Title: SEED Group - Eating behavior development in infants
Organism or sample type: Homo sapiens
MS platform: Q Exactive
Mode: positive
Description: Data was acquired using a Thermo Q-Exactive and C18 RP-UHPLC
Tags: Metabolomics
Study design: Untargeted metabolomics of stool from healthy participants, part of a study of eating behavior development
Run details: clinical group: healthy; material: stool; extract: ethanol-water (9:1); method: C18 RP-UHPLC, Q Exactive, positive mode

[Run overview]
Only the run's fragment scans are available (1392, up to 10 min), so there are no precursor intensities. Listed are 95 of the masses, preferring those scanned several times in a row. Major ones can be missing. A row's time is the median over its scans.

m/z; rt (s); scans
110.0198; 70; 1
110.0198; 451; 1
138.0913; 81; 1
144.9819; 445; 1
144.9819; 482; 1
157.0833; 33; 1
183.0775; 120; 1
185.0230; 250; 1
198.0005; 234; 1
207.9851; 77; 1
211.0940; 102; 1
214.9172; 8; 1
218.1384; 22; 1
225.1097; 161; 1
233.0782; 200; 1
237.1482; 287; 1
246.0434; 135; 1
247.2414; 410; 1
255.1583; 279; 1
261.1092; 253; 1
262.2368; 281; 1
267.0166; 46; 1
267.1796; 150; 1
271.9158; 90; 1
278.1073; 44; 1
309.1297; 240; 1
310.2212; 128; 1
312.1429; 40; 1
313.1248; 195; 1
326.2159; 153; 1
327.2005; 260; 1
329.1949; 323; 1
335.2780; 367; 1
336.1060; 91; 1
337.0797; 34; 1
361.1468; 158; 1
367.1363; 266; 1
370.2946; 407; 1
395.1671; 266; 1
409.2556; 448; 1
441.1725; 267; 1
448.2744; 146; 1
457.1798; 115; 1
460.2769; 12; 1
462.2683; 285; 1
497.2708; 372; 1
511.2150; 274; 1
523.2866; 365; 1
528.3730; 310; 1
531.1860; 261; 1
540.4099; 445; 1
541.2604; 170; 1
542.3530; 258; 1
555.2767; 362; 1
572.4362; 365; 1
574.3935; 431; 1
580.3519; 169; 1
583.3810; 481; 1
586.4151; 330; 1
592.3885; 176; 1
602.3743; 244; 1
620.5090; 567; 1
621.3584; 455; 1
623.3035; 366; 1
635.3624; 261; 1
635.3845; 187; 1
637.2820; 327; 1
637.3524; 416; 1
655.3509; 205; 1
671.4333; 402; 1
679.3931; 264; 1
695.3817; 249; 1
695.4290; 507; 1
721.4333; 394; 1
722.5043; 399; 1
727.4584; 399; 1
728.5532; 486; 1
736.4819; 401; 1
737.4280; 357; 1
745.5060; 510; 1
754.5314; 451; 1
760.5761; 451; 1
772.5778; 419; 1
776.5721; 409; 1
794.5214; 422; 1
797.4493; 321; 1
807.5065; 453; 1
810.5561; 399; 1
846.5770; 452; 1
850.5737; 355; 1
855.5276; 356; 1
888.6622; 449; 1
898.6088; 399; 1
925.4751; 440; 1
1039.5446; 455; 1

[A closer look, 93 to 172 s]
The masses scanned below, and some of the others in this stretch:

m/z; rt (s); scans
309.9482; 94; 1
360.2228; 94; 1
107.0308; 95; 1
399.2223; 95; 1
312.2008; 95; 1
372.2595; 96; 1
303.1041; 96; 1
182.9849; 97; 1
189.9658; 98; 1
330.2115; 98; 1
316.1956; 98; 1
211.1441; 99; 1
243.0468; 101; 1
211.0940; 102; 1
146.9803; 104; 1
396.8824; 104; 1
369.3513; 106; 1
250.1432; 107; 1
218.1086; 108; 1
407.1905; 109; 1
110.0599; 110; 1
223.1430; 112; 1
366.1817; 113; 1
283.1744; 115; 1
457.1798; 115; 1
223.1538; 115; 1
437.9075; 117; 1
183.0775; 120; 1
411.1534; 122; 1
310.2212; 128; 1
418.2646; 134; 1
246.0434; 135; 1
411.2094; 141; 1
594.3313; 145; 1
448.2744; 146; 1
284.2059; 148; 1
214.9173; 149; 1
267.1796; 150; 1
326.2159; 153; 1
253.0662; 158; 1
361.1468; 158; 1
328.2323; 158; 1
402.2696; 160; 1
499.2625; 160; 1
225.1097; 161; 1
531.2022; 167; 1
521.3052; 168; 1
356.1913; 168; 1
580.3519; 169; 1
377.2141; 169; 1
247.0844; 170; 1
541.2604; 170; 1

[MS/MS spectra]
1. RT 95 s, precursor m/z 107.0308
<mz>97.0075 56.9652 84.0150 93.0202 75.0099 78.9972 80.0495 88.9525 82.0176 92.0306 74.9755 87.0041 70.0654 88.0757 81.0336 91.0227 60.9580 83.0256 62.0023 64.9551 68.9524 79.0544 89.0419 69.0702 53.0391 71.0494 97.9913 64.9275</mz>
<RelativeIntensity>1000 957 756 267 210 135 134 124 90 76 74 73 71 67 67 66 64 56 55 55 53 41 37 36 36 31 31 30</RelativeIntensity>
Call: No annotation.

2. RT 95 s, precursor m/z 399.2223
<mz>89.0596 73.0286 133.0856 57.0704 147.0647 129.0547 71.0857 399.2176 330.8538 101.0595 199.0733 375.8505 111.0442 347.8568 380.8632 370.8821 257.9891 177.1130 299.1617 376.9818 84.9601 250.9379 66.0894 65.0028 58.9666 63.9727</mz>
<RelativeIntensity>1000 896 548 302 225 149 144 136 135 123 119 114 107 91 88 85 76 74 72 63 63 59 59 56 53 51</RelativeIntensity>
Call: Best ion formula, uncertain: C17H35O10+.
Candidates for C17H34O10 [M+H]+, with the chance of each: O=C(O)CCOCCOCCOCCOCCOCCOCCOCCO (0.36); none of these (0.64)
Peak formulas, by exact mass: m/z 57.0704 C4H9+; m/z 65.0028 C4HO+; m/z 71.0857 C5H11+; m/z 73.0286 C3H5O2+; m/z 89.0596 C4H9O2+; m/z 101.0595 C5H9O2+; m/z 111.0442 C6H7O2+; m/z 129.0547 C6H9O3+; m/z 147.0647 C6H11O4+; m/z 399.2176 C17H35O10+ precursor

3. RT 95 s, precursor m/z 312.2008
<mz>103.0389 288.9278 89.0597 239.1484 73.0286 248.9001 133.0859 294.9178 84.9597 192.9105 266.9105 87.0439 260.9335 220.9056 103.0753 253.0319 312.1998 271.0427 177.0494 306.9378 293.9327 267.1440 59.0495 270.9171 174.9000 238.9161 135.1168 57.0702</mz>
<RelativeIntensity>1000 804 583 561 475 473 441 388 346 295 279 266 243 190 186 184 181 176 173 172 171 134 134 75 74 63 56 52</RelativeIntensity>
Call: Precursor loses C2H7N to 267.1440. Fragments with one fitting formula: 135.1168 C10H15+, 103.0753 C5H11O2+, 103.0389 C4H7O3+, 89.0597 C4H9O2+, 87.0439 C4H7O2+, 73.0286 C3H5O2+, 59.0495 C3H7O+, 57.0702 C4H9+.

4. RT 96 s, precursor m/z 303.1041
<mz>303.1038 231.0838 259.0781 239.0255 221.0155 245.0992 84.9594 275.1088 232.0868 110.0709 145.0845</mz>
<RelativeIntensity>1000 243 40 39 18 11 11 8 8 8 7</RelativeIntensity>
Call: Best ion formula, uncertain: C11H20NaO8+. Another ion of the same compound would help confirm this.
Peak formulas, by exact mass: m/z 231.0838 C8H16NaO6+ loss of C3H4O2; m/z 245.0992 C9H18NaO6+ loss of C2H2O2; m/z 259.0781 C9H16NaO7+ loss of C2H4O; m/z 303.1038 C11H20NaO8+ precursor

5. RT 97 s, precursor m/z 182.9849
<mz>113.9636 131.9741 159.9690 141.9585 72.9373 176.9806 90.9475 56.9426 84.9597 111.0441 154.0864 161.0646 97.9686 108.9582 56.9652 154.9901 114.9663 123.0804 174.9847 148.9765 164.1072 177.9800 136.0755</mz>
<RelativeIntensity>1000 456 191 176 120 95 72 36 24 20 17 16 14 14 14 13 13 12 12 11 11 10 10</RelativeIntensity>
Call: Reads as inorganic or metal-containing ion.

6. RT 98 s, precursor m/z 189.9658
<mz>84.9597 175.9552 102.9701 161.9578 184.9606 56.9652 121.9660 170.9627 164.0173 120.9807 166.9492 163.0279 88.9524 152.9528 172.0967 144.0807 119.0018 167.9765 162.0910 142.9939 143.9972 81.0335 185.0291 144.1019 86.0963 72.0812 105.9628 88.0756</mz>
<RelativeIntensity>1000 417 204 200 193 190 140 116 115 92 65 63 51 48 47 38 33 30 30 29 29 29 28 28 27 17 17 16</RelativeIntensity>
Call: Reads as inorganic or metal-containing ion.

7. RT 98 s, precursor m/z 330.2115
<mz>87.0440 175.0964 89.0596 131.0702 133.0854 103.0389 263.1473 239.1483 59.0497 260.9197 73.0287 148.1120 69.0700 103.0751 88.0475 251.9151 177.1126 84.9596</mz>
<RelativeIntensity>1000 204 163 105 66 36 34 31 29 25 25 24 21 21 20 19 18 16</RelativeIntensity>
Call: Likely formula C13H28O8 ([M+NH4]+, ion C13H32NO8+). Class: Organooxygen compounds.
Candidates for C13H28O8 [M+NH4]+, with the chance of each: COC(O)COCCOCCOCCOCCOCCO (0.30); none of these (0.70)
Peak formulas, by exact mass: m/z 87.0440 C4H7O2+; m/z 89.0596 C4H9O2+; m/z 131.0702 C6H11O3+; m/z 175.0964 C8H15O4+

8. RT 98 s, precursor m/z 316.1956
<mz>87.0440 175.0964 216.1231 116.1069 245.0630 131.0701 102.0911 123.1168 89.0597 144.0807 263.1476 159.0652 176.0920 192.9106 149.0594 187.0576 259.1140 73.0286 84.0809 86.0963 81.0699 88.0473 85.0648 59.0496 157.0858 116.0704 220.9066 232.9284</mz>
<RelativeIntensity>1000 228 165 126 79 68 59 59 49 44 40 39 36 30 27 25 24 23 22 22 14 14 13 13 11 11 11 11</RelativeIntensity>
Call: Fragments with one fitting formula: 131.0701 C6H11O3+, 123.1168 C9H15+, 116.1069 C6H14NO+, 102.0911 C5H12NO+, 87.0440 C4H7O2+.

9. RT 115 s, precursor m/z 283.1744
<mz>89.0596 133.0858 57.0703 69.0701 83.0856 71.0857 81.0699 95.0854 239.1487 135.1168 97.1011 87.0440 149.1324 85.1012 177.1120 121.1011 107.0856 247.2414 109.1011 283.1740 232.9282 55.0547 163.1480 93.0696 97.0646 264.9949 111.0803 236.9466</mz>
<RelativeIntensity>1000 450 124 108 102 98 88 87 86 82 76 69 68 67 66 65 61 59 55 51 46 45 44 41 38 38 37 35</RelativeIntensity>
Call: [M+H]+ of C12H26O7; best candidate, uncertain: Hexaethylene glycol, OCCOCCOCCOCCOCCOCCO.
Candidates for C12H26O7 [M+H]+, with the chance of each: Hexaethylene glycol, OCCOCCOCCOCCOCCOCCO (0.64); none of these (0.36)
Peak formulas, by exact mass: m/z 55.0547 C4H7+; m/z 57.0703 C4H9+; m/z 69.0701 C5H9+; m/z 71.0857 C5H11+; m/z 81.0699 C6H9+; m/z 83.0856 C6H11+; m/z 85.1012 C6H13+ loss of C6H14O7; m/z 87.0440 C4H7O2+; m/z 89.0596 C4H9O2+ loss of C8H18O5; m/z 93.0696 C7H9+; m/z 95.0854 C7H11+; m/z 97.1011 C7H13+; m/z 107.0856 C8H11+; m/z 109.1011 C8H13+; m/z 121.1011 C9H13+; m/z 135.1168 C10H15+; m/z 149.1324 C11H17+; m/z 177.1120 C8H17O4+ loss of C4H10O3; m/z 239.1487 C10H23O6+ loss of C2H4O; m/z 283.1740 C12H27O7+ precursor

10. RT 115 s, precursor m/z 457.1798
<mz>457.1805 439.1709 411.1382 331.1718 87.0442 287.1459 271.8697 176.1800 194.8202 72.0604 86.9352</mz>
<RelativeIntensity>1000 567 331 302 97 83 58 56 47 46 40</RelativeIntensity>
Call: Precursor loses C2H6O to 411.1382. Fragments with one fitting formula: 87.0442 C4H7O2+.

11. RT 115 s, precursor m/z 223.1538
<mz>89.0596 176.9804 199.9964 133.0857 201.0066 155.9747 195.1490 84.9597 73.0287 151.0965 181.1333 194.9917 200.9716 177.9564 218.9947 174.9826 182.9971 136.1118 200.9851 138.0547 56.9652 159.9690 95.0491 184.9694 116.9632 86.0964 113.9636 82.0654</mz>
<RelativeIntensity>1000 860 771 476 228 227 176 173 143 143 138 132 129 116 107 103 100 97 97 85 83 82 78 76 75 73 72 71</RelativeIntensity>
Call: Best ion formula, uncertain: C10H23O5+. Much of the strong signal is not assigned to this ion.

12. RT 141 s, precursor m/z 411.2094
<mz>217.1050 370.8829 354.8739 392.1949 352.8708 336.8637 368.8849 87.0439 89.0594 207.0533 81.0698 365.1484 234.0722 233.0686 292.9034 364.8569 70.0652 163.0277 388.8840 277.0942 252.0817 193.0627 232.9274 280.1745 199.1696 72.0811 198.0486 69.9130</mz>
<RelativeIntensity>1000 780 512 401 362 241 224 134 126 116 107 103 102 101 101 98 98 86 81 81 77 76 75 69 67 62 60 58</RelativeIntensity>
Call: [M+H]+ of C24H30N2O2S; best candidate, uncertain: Piperacetazine, CC(=O)c1ccc2c(c1)N(CCCN1CCC(CCO)CC1)c1ccccc1S2.

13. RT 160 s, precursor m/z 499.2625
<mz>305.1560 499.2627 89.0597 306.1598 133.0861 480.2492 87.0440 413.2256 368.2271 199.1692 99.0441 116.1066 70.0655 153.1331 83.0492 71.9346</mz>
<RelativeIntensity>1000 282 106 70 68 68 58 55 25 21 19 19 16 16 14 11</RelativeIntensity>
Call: Fragments with one fitting formula: 89.0597 C4H9O2+, 87.0440 C4H7O2+. Ranked ion formulas (unconfirmed): C28H39N2O4S+ 0.18.

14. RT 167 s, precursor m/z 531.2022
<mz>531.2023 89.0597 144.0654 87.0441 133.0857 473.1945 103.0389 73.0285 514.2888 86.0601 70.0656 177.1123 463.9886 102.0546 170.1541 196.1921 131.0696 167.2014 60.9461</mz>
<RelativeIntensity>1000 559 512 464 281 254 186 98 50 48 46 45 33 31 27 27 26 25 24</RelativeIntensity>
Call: Fragments with one fitting formula: 144.0654 C6H10NO3+, 103.0389 C4H7O3+, 102.0546 C4H8NO2+, 89.0597 C4H9O2+, 87.0441 C4H7O2+, 86.0601 C4H8NO+, 73.0285 C3H5O2+, 70.0656 C4H8N+. Ranked ion formulas (unconfirmed): C19H35N2O15+ 0.49.

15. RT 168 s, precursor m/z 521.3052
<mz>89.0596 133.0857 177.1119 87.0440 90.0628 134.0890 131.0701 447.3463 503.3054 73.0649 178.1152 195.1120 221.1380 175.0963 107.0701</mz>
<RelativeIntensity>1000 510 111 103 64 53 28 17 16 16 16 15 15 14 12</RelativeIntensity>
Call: Fragments with one fitting formula: 89.0596 C4H9O2+, 87.0440 C4H7O2+. Ranked ion formulas (unconfirmed): C24H45N2O10+ 0.30.

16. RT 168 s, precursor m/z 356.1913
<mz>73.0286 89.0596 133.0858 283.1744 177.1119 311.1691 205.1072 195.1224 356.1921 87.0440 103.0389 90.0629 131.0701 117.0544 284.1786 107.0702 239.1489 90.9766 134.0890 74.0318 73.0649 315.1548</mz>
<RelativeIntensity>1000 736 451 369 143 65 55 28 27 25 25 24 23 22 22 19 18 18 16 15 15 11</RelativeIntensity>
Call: Likely formula C14H26O9 ([M+NH4]+, ion C14H30NO9+).
Candidates for C14H26O9 [M+NH4]+, with the chance of each: O=C(O)CCOCCOCCOCCOCCOCCC(=O)O (0.34); O=COCCOCCOCCOCCOCCOCCOC=O (in silico) (0.06); none of these (0.60)
Peak formulas, by exact mass: m/z 73.0286 C3H5O2+; m/z 89.0596 C4H9O2+; m/z 177.1119 C8H17O4+ loss of C6H13NO5; m/z 205.1072 C9H17O5+ loss of C5H13NO4; m/z 283.1744 C12H27O7+ loss of C2H3NO2; m/z 311.1691 C13H27O8+ loss of CH3NO; m/z 356.1921 C14H30NO9+ precursor

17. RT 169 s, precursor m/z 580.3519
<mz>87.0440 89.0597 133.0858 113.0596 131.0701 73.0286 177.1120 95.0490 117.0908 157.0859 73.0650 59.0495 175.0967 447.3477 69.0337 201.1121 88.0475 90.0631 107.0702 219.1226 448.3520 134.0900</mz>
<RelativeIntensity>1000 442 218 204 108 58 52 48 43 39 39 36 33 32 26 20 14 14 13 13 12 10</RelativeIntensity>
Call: Best ion formula, uncertain: C24H54NO14+. Class: Organooxygen compounds.
Candidates for C24H50O14 [M+NH4]+, with the chance of each: OCCOCCOCCOCCOCCOCCOCCOCCOCCOCCOCCOCCOO (0.20); OCCOCCOCCOCCOCCOCCOOCCOCCOCCOCCOCCOCCO (0.04); none of these (0.76)
Peak formulas, by exact mass: m/z 73.0286 C3H5O2+; m/z 87.0440 C4H7O2+; m/z 89.0597 C4H9O2+; m/z 95.0490 C6H7O+; m/z 113.0596 C6H9O2+; m/z 117.0908 C6H13O2+; m/z 131.0701 C6H11O3+; m/z 177.1120 C8H17O4+

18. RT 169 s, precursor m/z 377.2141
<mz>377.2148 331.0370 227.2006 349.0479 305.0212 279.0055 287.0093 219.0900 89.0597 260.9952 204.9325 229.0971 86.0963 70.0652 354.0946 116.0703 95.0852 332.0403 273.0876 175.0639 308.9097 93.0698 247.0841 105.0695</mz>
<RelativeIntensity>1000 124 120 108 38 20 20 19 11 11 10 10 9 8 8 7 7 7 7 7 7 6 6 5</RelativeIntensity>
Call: Composition C16H34NaO8+; not identified further. Another ion of the same compound would help confirm this.

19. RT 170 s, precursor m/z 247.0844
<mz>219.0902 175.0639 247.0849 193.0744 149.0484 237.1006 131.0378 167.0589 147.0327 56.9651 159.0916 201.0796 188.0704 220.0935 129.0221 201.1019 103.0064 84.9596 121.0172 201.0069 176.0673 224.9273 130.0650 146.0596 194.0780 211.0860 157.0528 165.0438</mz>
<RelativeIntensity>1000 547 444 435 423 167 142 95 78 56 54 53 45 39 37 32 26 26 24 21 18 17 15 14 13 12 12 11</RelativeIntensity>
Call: Reads as calcium adduct ion (CaC10H18NO2Na+).

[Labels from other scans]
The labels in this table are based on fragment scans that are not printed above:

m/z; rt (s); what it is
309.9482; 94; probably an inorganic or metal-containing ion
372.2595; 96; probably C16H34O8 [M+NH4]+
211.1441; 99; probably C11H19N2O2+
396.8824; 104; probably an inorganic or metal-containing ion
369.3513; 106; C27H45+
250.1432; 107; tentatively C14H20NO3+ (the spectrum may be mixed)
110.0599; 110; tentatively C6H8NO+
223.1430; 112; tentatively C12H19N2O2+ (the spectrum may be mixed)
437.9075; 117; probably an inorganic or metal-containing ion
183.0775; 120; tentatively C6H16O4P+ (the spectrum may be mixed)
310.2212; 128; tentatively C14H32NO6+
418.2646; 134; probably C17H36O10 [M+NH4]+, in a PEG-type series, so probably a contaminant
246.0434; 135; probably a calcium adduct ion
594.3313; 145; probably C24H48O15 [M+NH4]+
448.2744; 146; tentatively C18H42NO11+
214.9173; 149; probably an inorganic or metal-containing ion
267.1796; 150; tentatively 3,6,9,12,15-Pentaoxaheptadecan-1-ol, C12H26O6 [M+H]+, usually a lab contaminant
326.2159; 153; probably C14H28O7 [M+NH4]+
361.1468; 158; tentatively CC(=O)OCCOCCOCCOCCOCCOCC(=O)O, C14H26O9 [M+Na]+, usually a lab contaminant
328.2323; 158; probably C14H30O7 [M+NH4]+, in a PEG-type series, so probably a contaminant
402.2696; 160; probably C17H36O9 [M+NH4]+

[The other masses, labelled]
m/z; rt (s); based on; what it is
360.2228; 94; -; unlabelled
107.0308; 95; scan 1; unlabelled
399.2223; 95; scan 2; tentatively C17H35O10+
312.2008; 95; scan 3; unlabelled
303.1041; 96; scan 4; tentatively C11H20NaO8+
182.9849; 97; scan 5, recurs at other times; probably an inorganic or metal-containing ion (perhaps background, or a peak's tail)
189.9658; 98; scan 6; probably an inorganic or metal-containing ion
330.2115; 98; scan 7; probably C13H28O8 [M+NH4]+
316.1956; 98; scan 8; unlabelled
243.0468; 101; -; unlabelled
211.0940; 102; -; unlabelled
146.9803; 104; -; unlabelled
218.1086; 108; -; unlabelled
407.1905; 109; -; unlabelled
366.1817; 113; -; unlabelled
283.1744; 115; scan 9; tentatively Hexaethylene glycol, C12H26O7 [M+H]+, usually a lab contaminant
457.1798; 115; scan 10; unlabelled
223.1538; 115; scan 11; tentatively C10H23O5+ (the spectrum may be mixed)
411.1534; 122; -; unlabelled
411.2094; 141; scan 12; tentatively Piperacetazine, C24H30N2O2S [M+H]+
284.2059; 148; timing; probably [M+NH4]+ of the molecule that gives 267.1796 (tentatively 3,6,9,12,15-Pentaoxaheptadecan-1-ol), usually a lab contaminant
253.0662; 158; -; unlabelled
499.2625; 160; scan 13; unlabelled
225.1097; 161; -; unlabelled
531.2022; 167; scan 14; unlabelled
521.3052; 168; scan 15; unlabelled
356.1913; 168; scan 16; probably C14H26O9 [M+NH4]+
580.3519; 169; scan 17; tentatively C24H54NO14+
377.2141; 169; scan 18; probably C16H34NaO8+
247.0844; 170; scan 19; probably a calcium adduct ion
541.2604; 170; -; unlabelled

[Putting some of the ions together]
- At 150 s, 2 masses probably come from one molecule, tentatively 3,6,9,12,15-Pentaoxaheptadecan-1-ol (C12H26O6), usually a lab contaminant: 267.1796 [M+H]+ and 284.2059 [M+NH4]+.